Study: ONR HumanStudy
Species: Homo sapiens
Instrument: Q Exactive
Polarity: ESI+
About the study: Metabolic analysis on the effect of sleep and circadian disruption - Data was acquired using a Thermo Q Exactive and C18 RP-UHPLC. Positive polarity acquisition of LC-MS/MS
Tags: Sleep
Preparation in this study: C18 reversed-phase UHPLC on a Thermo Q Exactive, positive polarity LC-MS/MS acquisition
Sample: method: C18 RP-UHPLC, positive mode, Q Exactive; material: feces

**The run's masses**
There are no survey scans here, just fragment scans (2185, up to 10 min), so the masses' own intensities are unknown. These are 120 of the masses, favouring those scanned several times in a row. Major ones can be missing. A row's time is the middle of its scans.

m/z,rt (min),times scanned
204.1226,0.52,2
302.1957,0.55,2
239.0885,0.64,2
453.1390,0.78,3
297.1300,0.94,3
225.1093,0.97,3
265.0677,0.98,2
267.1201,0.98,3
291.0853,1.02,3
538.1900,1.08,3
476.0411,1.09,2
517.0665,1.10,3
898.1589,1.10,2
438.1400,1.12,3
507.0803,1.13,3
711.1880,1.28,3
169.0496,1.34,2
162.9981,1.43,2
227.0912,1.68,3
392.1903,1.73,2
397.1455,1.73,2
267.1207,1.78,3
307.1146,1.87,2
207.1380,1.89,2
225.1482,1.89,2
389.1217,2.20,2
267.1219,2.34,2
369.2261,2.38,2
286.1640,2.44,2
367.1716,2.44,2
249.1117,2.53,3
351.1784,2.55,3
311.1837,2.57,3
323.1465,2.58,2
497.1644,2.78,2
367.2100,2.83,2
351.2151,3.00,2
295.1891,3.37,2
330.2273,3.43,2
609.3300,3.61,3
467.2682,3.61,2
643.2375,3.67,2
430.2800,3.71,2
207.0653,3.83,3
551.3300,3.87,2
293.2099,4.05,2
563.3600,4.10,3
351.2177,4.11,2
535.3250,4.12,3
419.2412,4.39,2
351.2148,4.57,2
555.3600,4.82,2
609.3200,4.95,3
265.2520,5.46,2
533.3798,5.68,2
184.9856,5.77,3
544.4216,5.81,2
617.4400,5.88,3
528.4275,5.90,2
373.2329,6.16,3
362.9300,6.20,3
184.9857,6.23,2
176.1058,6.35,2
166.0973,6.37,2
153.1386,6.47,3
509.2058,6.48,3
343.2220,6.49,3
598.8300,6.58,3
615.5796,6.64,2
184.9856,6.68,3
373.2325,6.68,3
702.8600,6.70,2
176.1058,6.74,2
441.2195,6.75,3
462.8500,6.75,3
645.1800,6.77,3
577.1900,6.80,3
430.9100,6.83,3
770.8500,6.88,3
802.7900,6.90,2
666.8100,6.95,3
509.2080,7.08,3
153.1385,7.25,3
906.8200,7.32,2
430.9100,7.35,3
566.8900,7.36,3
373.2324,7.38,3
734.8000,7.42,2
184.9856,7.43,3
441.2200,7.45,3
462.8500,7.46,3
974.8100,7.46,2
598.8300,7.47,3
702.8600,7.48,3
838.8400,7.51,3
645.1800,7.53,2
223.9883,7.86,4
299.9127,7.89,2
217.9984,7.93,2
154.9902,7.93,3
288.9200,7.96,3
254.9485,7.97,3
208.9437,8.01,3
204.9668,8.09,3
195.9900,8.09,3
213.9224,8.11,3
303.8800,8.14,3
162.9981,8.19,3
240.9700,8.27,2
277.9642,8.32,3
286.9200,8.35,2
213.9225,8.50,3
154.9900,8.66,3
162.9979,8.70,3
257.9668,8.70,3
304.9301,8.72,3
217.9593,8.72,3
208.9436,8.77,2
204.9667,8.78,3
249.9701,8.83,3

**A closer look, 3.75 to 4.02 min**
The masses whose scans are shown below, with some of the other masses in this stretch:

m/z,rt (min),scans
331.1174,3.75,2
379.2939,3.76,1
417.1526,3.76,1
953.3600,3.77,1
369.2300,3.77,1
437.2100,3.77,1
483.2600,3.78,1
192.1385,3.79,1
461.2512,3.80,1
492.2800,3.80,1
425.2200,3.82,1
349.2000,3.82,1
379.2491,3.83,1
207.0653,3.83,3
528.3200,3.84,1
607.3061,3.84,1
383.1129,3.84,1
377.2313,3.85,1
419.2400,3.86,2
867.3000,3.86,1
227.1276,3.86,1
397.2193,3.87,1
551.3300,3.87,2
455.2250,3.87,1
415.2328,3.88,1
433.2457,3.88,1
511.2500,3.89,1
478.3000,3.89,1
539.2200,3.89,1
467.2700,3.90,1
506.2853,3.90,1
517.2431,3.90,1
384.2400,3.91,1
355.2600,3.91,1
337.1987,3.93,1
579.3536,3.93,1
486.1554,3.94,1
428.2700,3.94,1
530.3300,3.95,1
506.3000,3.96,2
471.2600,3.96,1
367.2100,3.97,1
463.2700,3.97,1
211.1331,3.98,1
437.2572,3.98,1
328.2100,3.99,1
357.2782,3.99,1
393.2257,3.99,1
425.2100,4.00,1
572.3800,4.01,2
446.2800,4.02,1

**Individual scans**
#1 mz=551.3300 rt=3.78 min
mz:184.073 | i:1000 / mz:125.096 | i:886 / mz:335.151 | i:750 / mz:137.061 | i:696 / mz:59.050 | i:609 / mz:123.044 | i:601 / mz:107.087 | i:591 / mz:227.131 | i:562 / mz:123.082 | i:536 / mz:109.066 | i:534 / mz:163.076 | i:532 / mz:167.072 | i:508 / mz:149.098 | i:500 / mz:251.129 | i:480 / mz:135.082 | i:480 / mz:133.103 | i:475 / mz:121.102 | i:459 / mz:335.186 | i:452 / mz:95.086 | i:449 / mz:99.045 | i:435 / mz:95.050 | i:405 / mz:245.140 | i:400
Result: Low-mass fragments fit 121.102 C9H13+, 109.066 C7H9O+, 107.087 C8H11+, 99.045 C5H7O2+, 95.086 C7H11+, 59.050 C3H7O+. No formula scored well. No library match.

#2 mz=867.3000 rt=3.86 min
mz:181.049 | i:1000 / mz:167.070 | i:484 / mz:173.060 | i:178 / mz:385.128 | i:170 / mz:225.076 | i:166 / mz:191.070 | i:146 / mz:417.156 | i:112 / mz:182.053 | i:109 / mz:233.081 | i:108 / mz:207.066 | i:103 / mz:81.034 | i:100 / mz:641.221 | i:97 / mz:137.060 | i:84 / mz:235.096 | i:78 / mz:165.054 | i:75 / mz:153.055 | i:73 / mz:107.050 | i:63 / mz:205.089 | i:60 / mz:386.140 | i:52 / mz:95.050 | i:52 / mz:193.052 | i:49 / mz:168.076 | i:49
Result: Likely formula C44H50O18 ([M+H]+, ion C44H51O18+). (p = 0.83).
Peak assignments: 641.221 C33H37O13+; 417.156 C22H25O8+; 385.128 C21H21O7+; 235.096 C13H15O4+; 233.081 C13H13O4+; 225.076 C11H13O5+; 207.066 C11H11O4+; 191.070 C11H11O3+; 181.049 C9H9O4+; 173.060 C11H9O2+; 167.070 C9H11O3+; 165.054 C9H9O3+; 153.055 C8H9O3+; 137.060 C8H9O2+; 107.050 C7H7O+; 95.050 C6H7O+; 81.034 C5H5O+
Possible structures for C44H50O18 [M+H]+ (probability): COc1cc(C(=O)C(CO)Oc2c(OC)cc(C3OCC4C(c5cc(OC)c(OC(CO)C(=O)c6cc(OC)c(O)c(OC)c6)c(OC)c5)OCC34)cc2OC)cc(OC)c1O (in silico), p=13%; not listed, p=87%

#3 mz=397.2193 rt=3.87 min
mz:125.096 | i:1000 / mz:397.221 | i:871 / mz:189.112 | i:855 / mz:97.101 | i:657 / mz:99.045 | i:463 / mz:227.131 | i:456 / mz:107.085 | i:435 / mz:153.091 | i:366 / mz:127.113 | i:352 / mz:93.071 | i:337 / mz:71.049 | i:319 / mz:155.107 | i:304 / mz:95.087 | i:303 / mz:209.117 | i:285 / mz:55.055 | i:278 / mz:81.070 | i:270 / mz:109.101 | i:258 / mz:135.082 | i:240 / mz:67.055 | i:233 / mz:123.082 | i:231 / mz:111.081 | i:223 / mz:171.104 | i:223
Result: Tentative composition C19H34NaO7+. This ion alone may not settle the call. (p = 0.68).
Peak assignments: 397.221 C19H34NaO7+ precursor; 209.117 C12H17O3+; 189.112 C9H17O4+; 155.107 C9H15O2+; 153.091 C9H13O2+; 111.081 C7H11O+; 109.101 C8H13+; 107.085 C8H11+; 99.045 C5H7O2+; 97.101 C7H13+; 95.087 C7H11+; 93.071 C7H9+; 81.070 C6H9+; 71.049 C4H7O+; 67.055 C5H7+; 55.055 C4H7+

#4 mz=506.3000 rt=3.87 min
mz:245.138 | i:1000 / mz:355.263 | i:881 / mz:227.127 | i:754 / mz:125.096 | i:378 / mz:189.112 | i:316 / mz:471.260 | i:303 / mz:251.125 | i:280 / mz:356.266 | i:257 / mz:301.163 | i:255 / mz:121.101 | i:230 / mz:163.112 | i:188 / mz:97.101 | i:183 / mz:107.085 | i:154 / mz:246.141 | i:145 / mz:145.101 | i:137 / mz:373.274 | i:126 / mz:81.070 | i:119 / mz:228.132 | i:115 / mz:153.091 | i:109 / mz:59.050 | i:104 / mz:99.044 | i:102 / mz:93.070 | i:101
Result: Tentative composition C24H44NO10+. A better scan would help confirm this. (p = 0.85).
Peak assignments: 471.260 C24H39O9+ (loss of H2O + NH3); 301.163 C15H25O6+; 245.138 C12H21O5+; 227.127 C12H19O4+; 189.112 C9H17O4+; 163.112 C11H15O+; 153.091 C9H13O2+; 145.101 C11H13+; 121.101 C9H13+; 107.085 C8H11+; 99.044 C5H7O2+; 97.101 C7H13+; 93.070 C7H9+; 81.070 C6H9+; 59.050 C3H7O+

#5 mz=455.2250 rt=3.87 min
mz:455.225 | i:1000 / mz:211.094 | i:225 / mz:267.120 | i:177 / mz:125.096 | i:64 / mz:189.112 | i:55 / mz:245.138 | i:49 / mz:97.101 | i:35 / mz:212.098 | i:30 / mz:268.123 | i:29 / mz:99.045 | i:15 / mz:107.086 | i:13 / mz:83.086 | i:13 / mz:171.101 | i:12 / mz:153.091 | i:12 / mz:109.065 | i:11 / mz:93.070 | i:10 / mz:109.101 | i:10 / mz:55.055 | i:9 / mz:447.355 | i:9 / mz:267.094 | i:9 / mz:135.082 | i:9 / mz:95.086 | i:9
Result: Tentative composition C21H36NaO9+.
Peak assignments: 455.225 C21H36NaO9+ precursor; 267.120 C12H20NaO5+; 211.094 C9H16NaO4+; 189.112 C9H17O4+; 171.101 C9H15O3+; 153.091 C9H13O2+; 109.101 C8H13+; 109.065 C7H9O+; 107.086 C8H11+; 99.045 C5H7O2+; 97.101 C7H13+; 93.070 C7H9+; 83.086 C6H11+; 55.055 C4H7+

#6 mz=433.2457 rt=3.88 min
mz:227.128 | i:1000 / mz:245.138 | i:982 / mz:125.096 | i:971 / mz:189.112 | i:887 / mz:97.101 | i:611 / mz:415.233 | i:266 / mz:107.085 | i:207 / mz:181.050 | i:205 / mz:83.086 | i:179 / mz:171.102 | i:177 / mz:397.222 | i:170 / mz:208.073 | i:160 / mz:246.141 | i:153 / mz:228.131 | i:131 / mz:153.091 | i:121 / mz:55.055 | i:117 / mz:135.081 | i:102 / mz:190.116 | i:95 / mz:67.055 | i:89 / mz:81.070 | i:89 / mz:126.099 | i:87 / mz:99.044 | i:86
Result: Reads as magnesium adduct ion (MgC18H39N3O5S+). (p = 0.54)

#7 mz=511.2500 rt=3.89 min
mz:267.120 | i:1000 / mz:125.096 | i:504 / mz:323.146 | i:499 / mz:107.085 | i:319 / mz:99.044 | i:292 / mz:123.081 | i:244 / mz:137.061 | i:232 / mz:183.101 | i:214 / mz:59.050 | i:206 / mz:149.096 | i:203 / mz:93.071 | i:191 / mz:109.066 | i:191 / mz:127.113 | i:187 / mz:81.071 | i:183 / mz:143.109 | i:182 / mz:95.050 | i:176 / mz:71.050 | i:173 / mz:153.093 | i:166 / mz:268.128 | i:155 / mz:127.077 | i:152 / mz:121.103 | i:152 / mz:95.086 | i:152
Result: Tentative composition C24H40NaO10+. (p = 0.88).
Peak assignments: 267.120 C12H20NaO5+; 183.101 C10H15O3+; 149.096 C10H13O+; 127.113 C8H15O+; 109.066 C7H9O+; 107.085 C8H11+; 99.044 C5H7O2+; 95.086 C7H11+; 95.050 C6H7O+; 93.071 C7H9+; 81.071 C6H9+; 71.050 C4H7O+; 59.050 C3H7O+

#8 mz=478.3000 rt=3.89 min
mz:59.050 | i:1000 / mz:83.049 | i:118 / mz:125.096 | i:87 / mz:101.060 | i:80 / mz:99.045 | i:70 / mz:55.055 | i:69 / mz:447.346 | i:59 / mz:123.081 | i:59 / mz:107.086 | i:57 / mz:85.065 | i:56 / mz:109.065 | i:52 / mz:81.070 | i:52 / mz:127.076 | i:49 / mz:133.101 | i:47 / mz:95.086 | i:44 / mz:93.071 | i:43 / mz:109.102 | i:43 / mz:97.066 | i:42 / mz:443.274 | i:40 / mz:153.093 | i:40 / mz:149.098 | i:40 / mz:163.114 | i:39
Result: Likely formula C23H40O9 ([M+NH4]+, ion C23H44NO9+). A better scan would help confirm this. (p = 0.80).
Peak assignments: 133.101 C10H13+; 127.076 C7H11O2+; 109.102 C8H13+; 109.065 C7H9O+; 107.086 C8H11+; 101.060 C5H9O2+; 99.045 C5H7O2+; 97.066 C6H9O+; 95.086 C7H11+; 93.071 C7H9+; 85.065 C5H9O+; 83.049 C5H7O+; 81.070 C6H9+; 59.050 C3H7O+; 55.055 C4H7+

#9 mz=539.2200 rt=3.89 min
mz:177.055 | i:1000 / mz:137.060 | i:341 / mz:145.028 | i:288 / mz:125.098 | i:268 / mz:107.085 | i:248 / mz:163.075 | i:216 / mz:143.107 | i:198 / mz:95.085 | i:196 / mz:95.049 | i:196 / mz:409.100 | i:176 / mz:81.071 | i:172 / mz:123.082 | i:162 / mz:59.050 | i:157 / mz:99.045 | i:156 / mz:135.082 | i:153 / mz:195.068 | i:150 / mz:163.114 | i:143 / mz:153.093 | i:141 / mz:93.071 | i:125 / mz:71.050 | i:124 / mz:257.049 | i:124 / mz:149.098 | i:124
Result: Tentative composition C28H36NaO9+. This ion alone may not settle the call. (p = 0.73).
Peak assignments: 177.055 C10H9O3+; 163.075 C10H11O2+; 145.028 C9H5O2+; 143.107 C8H15O2+; 137.060 C8H9O2+; 135.082 C9H11O+; 107.085 C8H11+; 99.045 C5H7O2+; 95.085 C7H11+; 95.049 C6H7O+; 93.071 C7H9+; 81.071 C6H9+; 71.050 C4H7O+; 59.050 C3H7O+

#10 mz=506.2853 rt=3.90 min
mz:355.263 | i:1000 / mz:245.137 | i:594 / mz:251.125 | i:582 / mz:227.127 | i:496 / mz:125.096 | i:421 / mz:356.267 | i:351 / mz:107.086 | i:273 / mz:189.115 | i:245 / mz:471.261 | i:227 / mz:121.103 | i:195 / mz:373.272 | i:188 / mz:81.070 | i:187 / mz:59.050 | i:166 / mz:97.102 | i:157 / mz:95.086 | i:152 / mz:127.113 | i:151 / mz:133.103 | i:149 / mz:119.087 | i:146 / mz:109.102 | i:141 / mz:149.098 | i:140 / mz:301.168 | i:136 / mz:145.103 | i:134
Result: Low-mass fragments fit 121.103 C9H13+, 109.102 C8H13+, 107.086 C8H11+, 97.102 C7H13+, 95.086 C7H11+, 81.070 C6H9+, 59.050 C3H7O+. No formula scored well. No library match.

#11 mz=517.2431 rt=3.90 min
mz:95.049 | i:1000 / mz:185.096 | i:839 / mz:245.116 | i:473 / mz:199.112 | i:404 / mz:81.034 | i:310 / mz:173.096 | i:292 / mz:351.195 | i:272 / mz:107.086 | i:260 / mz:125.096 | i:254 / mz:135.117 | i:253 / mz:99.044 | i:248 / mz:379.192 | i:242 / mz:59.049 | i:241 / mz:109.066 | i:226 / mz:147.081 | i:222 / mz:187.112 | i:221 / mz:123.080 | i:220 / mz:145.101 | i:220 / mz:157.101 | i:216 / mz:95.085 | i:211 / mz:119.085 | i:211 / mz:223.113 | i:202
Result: Likely formula C28H36O9 ([M+H]+, ion C28H37O9+). (p = 0.78).
Peak assignments: 379.192 C24H27O4+; 351.195 C23H27O3+; 245.116 C15H17O3+; 223.113 C16H15O+; 199.112 C14H15O+; 187.112 C13H15O+; 185.096 C13H13O+; 173.096 C12H13O+; 157.101 C12H13+; 147.081 C10H11O+; 145.101 C11H13+; 135.117 C10H15+; 119.085 C9H11+; 109.066 C7H9O+; 107.086 C8H11+; 99.044 C5H7O2+; 95.085 C7H11+; 95.049 C6H7O+; 81.034 C5H5O+; 59.049 C3H7O+

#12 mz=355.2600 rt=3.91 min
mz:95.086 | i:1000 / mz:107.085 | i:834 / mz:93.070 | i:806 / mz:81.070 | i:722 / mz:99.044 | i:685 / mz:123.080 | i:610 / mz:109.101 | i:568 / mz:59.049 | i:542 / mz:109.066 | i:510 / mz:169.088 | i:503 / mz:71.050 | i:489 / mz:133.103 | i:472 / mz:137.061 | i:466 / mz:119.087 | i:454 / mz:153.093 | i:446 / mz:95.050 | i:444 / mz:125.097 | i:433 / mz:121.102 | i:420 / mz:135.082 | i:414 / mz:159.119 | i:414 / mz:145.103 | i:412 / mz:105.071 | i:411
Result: Low-mass fragments fit 121.102 C9H13+, 109.101 C8H13+, 109.066 C7H9O+, 107.085 C8H11+, 105.071 C8H9+, 95.086 C7H11+, 95.050 C6H7O+, 93.070 C7H9+, 81.070 C6H9+, 71.050 C4H7O+, 59.049 C3H7O+. No formula scored well. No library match.

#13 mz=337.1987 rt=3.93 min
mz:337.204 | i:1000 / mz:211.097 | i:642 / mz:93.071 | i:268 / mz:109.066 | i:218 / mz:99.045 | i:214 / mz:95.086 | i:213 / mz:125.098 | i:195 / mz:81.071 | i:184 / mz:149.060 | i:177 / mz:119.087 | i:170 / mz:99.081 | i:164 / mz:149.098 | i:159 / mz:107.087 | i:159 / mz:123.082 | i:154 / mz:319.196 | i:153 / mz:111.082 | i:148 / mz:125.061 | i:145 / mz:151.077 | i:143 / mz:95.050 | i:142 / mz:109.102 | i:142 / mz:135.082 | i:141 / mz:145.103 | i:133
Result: Low-mass fragments fit 111.082 C7H11O+, 109.102 C8H13+, 109.066 C7H9O+, 107.087 C8H11+, 99.081 C6H11O+, 99.045 C5H7O2+, 95.086 C7H11+, 95.050 C6H7O+, 93.071 C7H9+, 81.071 C6H9+. No formula scored well. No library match.

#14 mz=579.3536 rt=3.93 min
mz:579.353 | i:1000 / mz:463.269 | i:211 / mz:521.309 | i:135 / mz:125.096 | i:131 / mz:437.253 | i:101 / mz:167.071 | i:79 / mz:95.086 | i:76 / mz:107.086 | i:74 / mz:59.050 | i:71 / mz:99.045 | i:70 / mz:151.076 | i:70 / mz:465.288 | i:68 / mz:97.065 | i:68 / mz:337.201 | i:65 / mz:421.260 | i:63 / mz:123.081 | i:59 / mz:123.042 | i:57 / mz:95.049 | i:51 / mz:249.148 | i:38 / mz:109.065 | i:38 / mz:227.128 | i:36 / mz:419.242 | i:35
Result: Low-mass fragments fit 107.086 C8H11+, 95.086 C7H11+, 59.050 C3H7O+. Formula candidates: C32H51O9+ 0.19. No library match.

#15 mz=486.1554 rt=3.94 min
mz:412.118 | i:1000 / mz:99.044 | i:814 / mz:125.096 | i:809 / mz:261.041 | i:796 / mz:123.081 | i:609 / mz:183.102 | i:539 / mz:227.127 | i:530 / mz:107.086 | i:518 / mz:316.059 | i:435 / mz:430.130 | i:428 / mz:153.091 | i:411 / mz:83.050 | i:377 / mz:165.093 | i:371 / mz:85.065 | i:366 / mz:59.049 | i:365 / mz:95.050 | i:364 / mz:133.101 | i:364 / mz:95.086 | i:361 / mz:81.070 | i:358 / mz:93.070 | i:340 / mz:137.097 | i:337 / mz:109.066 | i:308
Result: Low-mass fragments fit 133.101 C10H13+, 109.066 C7H9O+, 107.086 C8H11+, 95.086 C7H11+, 95.050 C6H7O+, 93.070 C7H9+, 81.070 C6H9+, 59.049 C3H7O+. Formula candidates: C28H24NO7+ 0.14; C25H28NO7S+ 0.10. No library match.

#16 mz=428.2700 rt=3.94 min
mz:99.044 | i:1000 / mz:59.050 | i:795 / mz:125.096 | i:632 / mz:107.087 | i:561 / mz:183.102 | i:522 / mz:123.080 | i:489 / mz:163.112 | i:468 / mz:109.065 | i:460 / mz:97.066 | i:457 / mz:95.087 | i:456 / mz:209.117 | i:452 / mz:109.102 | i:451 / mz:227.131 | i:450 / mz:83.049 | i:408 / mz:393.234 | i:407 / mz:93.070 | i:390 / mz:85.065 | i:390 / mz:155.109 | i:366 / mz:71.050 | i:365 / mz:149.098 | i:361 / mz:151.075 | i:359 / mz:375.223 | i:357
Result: Precursor loses H2O + NH3 to 393.234. Low-mass fragments fit 109.102 C8H13+, 107.087 C8H11+, 97.066 C6H9O+, 95.087 C7H11+, 93.070 C7H9+, 71.050 C4H7O+, 59.050 C3H7O+. No formula scored well. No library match.

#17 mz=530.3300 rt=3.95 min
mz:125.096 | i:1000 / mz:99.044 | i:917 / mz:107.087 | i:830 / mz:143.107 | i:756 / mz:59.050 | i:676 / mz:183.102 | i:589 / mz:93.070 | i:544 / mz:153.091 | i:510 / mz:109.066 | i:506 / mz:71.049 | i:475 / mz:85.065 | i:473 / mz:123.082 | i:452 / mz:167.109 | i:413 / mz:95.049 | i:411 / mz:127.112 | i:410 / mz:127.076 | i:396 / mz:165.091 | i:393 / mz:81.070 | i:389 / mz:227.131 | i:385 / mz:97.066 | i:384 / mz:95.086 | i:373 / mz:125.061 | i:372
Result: Tentative composition C27H48NO9+. This ion alone may not settle the call. (p = 0.74).
Peak assignments: 183.102 C10H15O3+; 165.091 C10H13O2+; 153.091 C9H13O2+; 143.107 C8H15O2+; 127.112 C8H15O+; 127.076 C7H11O2+; 109.066 C7H9O+; 107.087 C8H11+; 99.044 C5H7O2+; 97.066 C6H9O+; 95.086 C7H11+; 95.049 C6H7O+; 93.070 C7H9+; 85.065 C5H9O+; 81.070 C6H9+; 71.049 C4H7O+; 59.050 C3H7O+

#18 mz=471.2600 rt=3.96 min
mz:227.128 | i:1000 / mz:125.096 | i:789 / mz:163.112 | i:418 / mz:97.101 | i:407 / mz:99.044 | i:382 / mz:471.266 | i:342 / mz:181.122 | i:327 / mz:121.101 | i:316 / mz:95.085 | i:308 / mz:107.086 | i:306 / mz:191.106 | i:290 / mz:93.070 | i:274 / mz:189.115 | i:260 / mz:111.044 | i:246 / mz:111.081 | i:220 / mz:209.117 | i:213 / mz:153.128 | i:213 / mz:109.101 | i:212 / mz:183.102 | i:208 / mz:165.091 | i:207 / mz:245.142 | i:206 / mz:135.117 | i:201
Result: Tentative composition C24H39O9+. (p = 0.88).
Peak assignments: 227.128 C12H19O4+; 209.117 C12H17O3+; 191.106 C12H15O2+; 183.102 C10H15O3+; 181.122 C11H17O2+; 165.091 C10H13O2+; 163.112 C11H15O+; 153.128 C10H17O+; 135.117 C10H15+; 121.101 C9H13+; 111.081 C7H11O+; 111.044 C6H7O2+; 109.101 C8H13+; 107.086 C8H11+; 99.044 C5H7O2+; 97.101 C7H13+; 95.085 C7H11+; 93.070 C7H9+

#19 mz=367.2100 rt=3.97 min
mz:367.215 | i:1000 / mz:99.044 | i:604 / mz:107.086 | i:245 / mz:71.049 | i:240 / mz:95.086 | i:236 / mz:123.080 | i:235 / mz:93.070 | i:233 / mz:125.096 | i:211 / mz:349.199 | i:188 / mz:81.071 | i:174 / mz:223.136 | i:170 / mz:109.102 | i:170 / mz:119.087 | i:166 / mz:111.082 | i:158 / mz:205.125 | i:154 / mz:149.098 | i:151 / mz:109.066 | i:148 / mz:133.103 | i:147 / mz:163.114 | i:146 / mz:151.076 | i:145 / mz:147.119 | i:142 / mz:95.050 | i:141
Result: Precursor loses H2O to 349.199. Low-mass fragments fit 111.082 C7H11O+, 109.102 C8H13+, 109.066 C7H9O+, 107.086 C8H11+, 95.086 C7H11+, 93.070 C7H9+, 81.071 C6H9+. No formula scored well. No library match.

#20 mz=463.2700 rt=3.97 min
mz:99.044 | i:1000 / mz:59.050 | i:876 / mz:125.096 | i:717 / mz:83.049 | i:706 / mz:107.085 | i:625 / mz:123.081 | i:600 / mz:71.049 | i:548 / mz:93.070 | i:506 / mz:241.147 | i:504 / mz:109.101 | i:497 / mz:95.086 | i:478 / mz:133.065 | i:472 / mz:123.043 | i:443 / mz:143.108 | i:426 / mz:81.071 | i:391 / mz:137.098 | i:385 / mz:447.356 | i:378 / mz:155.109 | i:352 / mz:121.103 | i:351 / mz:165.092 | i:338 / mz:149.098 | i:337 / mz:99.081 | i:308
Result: Low-mass fragments fit 109.101 C8H13+, 107.085 C8H11+, 99.081 C6H11O+, 95.086 C7H11+, 93.070 C7H9+, 81.071 C6H9+, 59.050 C3H7O+. No formula scored well. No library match.

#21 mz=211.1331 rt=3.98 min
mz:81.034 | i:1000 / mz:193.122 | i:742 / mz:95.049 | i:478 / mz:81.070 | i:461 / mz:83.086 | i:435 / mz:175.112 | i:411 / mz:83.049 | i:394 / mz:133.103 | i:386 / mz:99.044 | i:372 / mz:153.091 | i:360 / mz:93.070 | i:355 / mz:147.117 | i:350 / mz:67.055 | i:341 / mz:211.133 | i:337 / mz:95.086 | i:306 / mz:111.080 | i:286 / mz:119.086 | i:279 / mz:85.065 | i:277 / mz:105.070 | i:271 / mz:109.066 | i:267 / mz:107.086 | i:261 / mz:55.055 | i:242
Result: Composition C12H19O3+; not identified further. (p = 1.00).
Peak assignments: 211.133 C12H19O3+ precursor; 193.122 C12H17O2+ (loss of H2O); 175.112 C12H15O+ (loss of 2 H2O); 153.091 C9H13O2+ (loss of C3H6O); 147.117 C11H15+ (loss of CH2O2 + H2O); 119.086 C9H11+ (loss of C3H8O3); 111.080 C7H11O+; 109.066 C7H9O+; 107.086 C8H11+; 105.070 C8H9+; 99.044 C5H7O2+; 95.086 C7H11+; 95.049 C6H7O+; 93.070 C7H9+; 85.065 C5H9O+; 83.086 C6H11+; 83.049 C5H7O+; 81.070 C6H9+; 81.034 C5H5O+; 67.055 C5H7+; 55.055 C4H7+

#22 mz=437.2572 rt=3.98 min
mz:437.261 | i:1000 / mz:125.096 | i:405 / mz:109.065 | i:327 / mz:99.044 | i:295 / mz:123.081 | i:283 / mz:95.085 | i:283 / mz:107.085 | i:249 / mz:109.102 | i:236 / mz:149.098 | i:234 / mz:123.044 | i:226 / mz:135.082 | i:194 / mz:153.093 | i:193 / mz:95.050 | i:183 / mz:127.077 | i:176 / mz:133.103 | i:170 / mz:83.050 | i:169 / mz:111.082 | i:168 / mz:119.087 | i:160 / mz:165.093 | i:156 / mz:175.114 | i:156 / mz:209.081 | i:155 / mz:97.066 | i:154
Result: Low-mass fragments fit 127.077 C7H11O2+, 111.082 C7H11O+, 109.102 C8H13+, 107.085 C8H11+, 97.066 C6H9O+, 95.085 C7H11+, 95.050 C6H7O+. No formula scored well. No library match.

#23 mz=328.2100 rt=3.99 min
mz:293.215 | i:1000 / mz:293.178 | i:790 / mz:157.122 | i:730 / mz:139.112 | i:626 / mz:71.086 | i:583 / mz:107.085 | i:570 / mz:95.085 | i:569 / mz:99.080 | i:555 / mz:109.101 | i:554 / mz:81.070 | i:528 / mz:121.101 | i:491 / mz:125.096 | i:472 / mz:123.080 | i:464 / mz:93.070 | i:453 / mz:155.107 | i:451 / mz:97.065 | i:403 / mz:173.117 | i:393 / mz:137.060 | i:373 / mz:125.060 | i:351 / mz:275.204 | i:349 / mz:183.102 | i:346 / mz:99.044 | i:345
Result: Low-mass fragments fit 121.101 C9H13+, 109.101 C8H13+, 107.085 C8H11+, 95.085 C7H11+, 93.070 C7H9+, 81.070 C6H9+, 71.086 C5H11+. No formula scored well. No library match.

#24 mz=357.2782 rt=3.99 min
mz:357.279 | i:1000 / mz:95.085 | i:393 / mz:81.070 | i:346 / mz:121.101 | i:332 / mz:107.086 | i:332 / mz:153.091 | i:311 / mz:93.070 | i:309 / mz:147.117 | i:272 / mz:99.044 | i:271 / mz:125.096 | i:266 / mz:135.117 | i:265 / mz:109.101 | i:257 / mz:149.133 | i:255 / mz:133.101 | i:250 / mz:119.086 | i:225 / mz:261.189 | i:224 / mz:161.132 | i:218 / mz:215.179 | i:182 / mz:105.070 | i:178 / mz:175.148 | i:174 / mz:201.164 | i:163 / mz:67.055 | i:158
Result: Tentative composition C24H37O2+. (p = 0.86).
Peak assignments: 357.279 C24H37O2+ precursor; 215.179 C16H23+; 201.164 C15H21+; 175.148 C13H19+; 161.132 C12H17+; 153.091 C9H13O2+; 149.133 C11H17+; 147.117 C11H15+; 135.117 C10H15+; 133.101 C10H13+; 121.101 C9H13+; 119.086 C9H11+; 109.101 C8H13+; 107.086 C8H11+; 105.070 C8H9+; 99.044 C5H7O2+; 95.085 C7H11+; 93.070 C7H9+; 81.070 C6H9+; 67.055 C5H7+

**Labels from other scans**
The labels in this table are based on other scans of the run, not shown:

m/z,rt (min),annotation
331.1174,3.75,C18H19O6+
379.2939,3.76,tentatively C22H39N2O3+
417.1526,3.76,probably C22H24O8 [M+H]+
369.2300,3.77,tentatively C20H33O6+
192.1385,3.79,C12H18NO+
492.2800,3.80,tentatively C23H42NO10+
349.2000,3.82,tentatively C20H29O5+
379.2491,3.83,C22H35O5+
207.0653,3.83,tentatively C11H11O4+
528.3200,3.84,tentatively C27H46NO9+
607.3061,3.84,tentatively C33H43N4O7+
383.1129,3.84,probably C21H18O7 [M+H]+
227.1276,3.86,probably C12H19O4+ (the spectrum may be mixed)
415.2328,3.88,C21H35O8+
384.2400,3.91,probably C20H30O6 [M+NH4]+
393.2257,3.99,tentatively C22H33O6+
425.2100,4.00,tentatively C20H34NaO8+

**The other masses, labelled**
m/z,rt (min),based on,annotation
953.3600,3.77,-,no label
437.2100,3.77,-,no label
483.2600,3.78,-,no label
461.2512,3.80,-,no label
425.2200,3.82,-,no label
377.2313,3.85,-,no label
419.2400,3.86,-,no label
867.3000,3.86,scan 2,probably C44H50O18 [M+H]+
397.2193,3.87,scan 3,tentatively C19H34NaO7+
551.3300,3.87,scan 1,no label
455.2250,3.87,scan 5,tentatively C21H36NaO9+
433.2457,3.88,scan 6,probably a magnesium adduct ion
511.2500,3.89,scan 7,tentatively C24H40NaO10+
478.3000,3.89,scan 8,probably C23H40O9 [M+NH4]+
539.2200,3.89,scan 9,tentatively C28H36NaO9+
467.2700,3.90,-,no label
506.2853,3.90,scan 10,no label
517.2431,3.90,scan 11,probably C28H36O9 [M+H]+
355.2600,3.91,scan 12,no label
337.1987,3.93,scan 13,no label
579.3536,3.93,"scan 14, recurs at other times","no label (perhaps background, or a peak's tail)"
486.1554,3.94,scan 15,no label
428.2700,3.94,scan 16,no label
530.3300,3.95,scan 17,tentatively C27H48NO9+
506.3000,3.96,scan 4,tentatively C24H44NO10+
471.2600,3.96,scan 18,tentatively C24H39O9+
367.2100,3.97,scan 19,no label
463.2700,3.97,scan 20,no label
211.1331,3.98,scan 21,C12H19O3+
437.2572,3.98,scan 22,no label
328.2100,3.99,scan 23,no label
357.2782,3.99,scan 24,tentatively C24H37O2+
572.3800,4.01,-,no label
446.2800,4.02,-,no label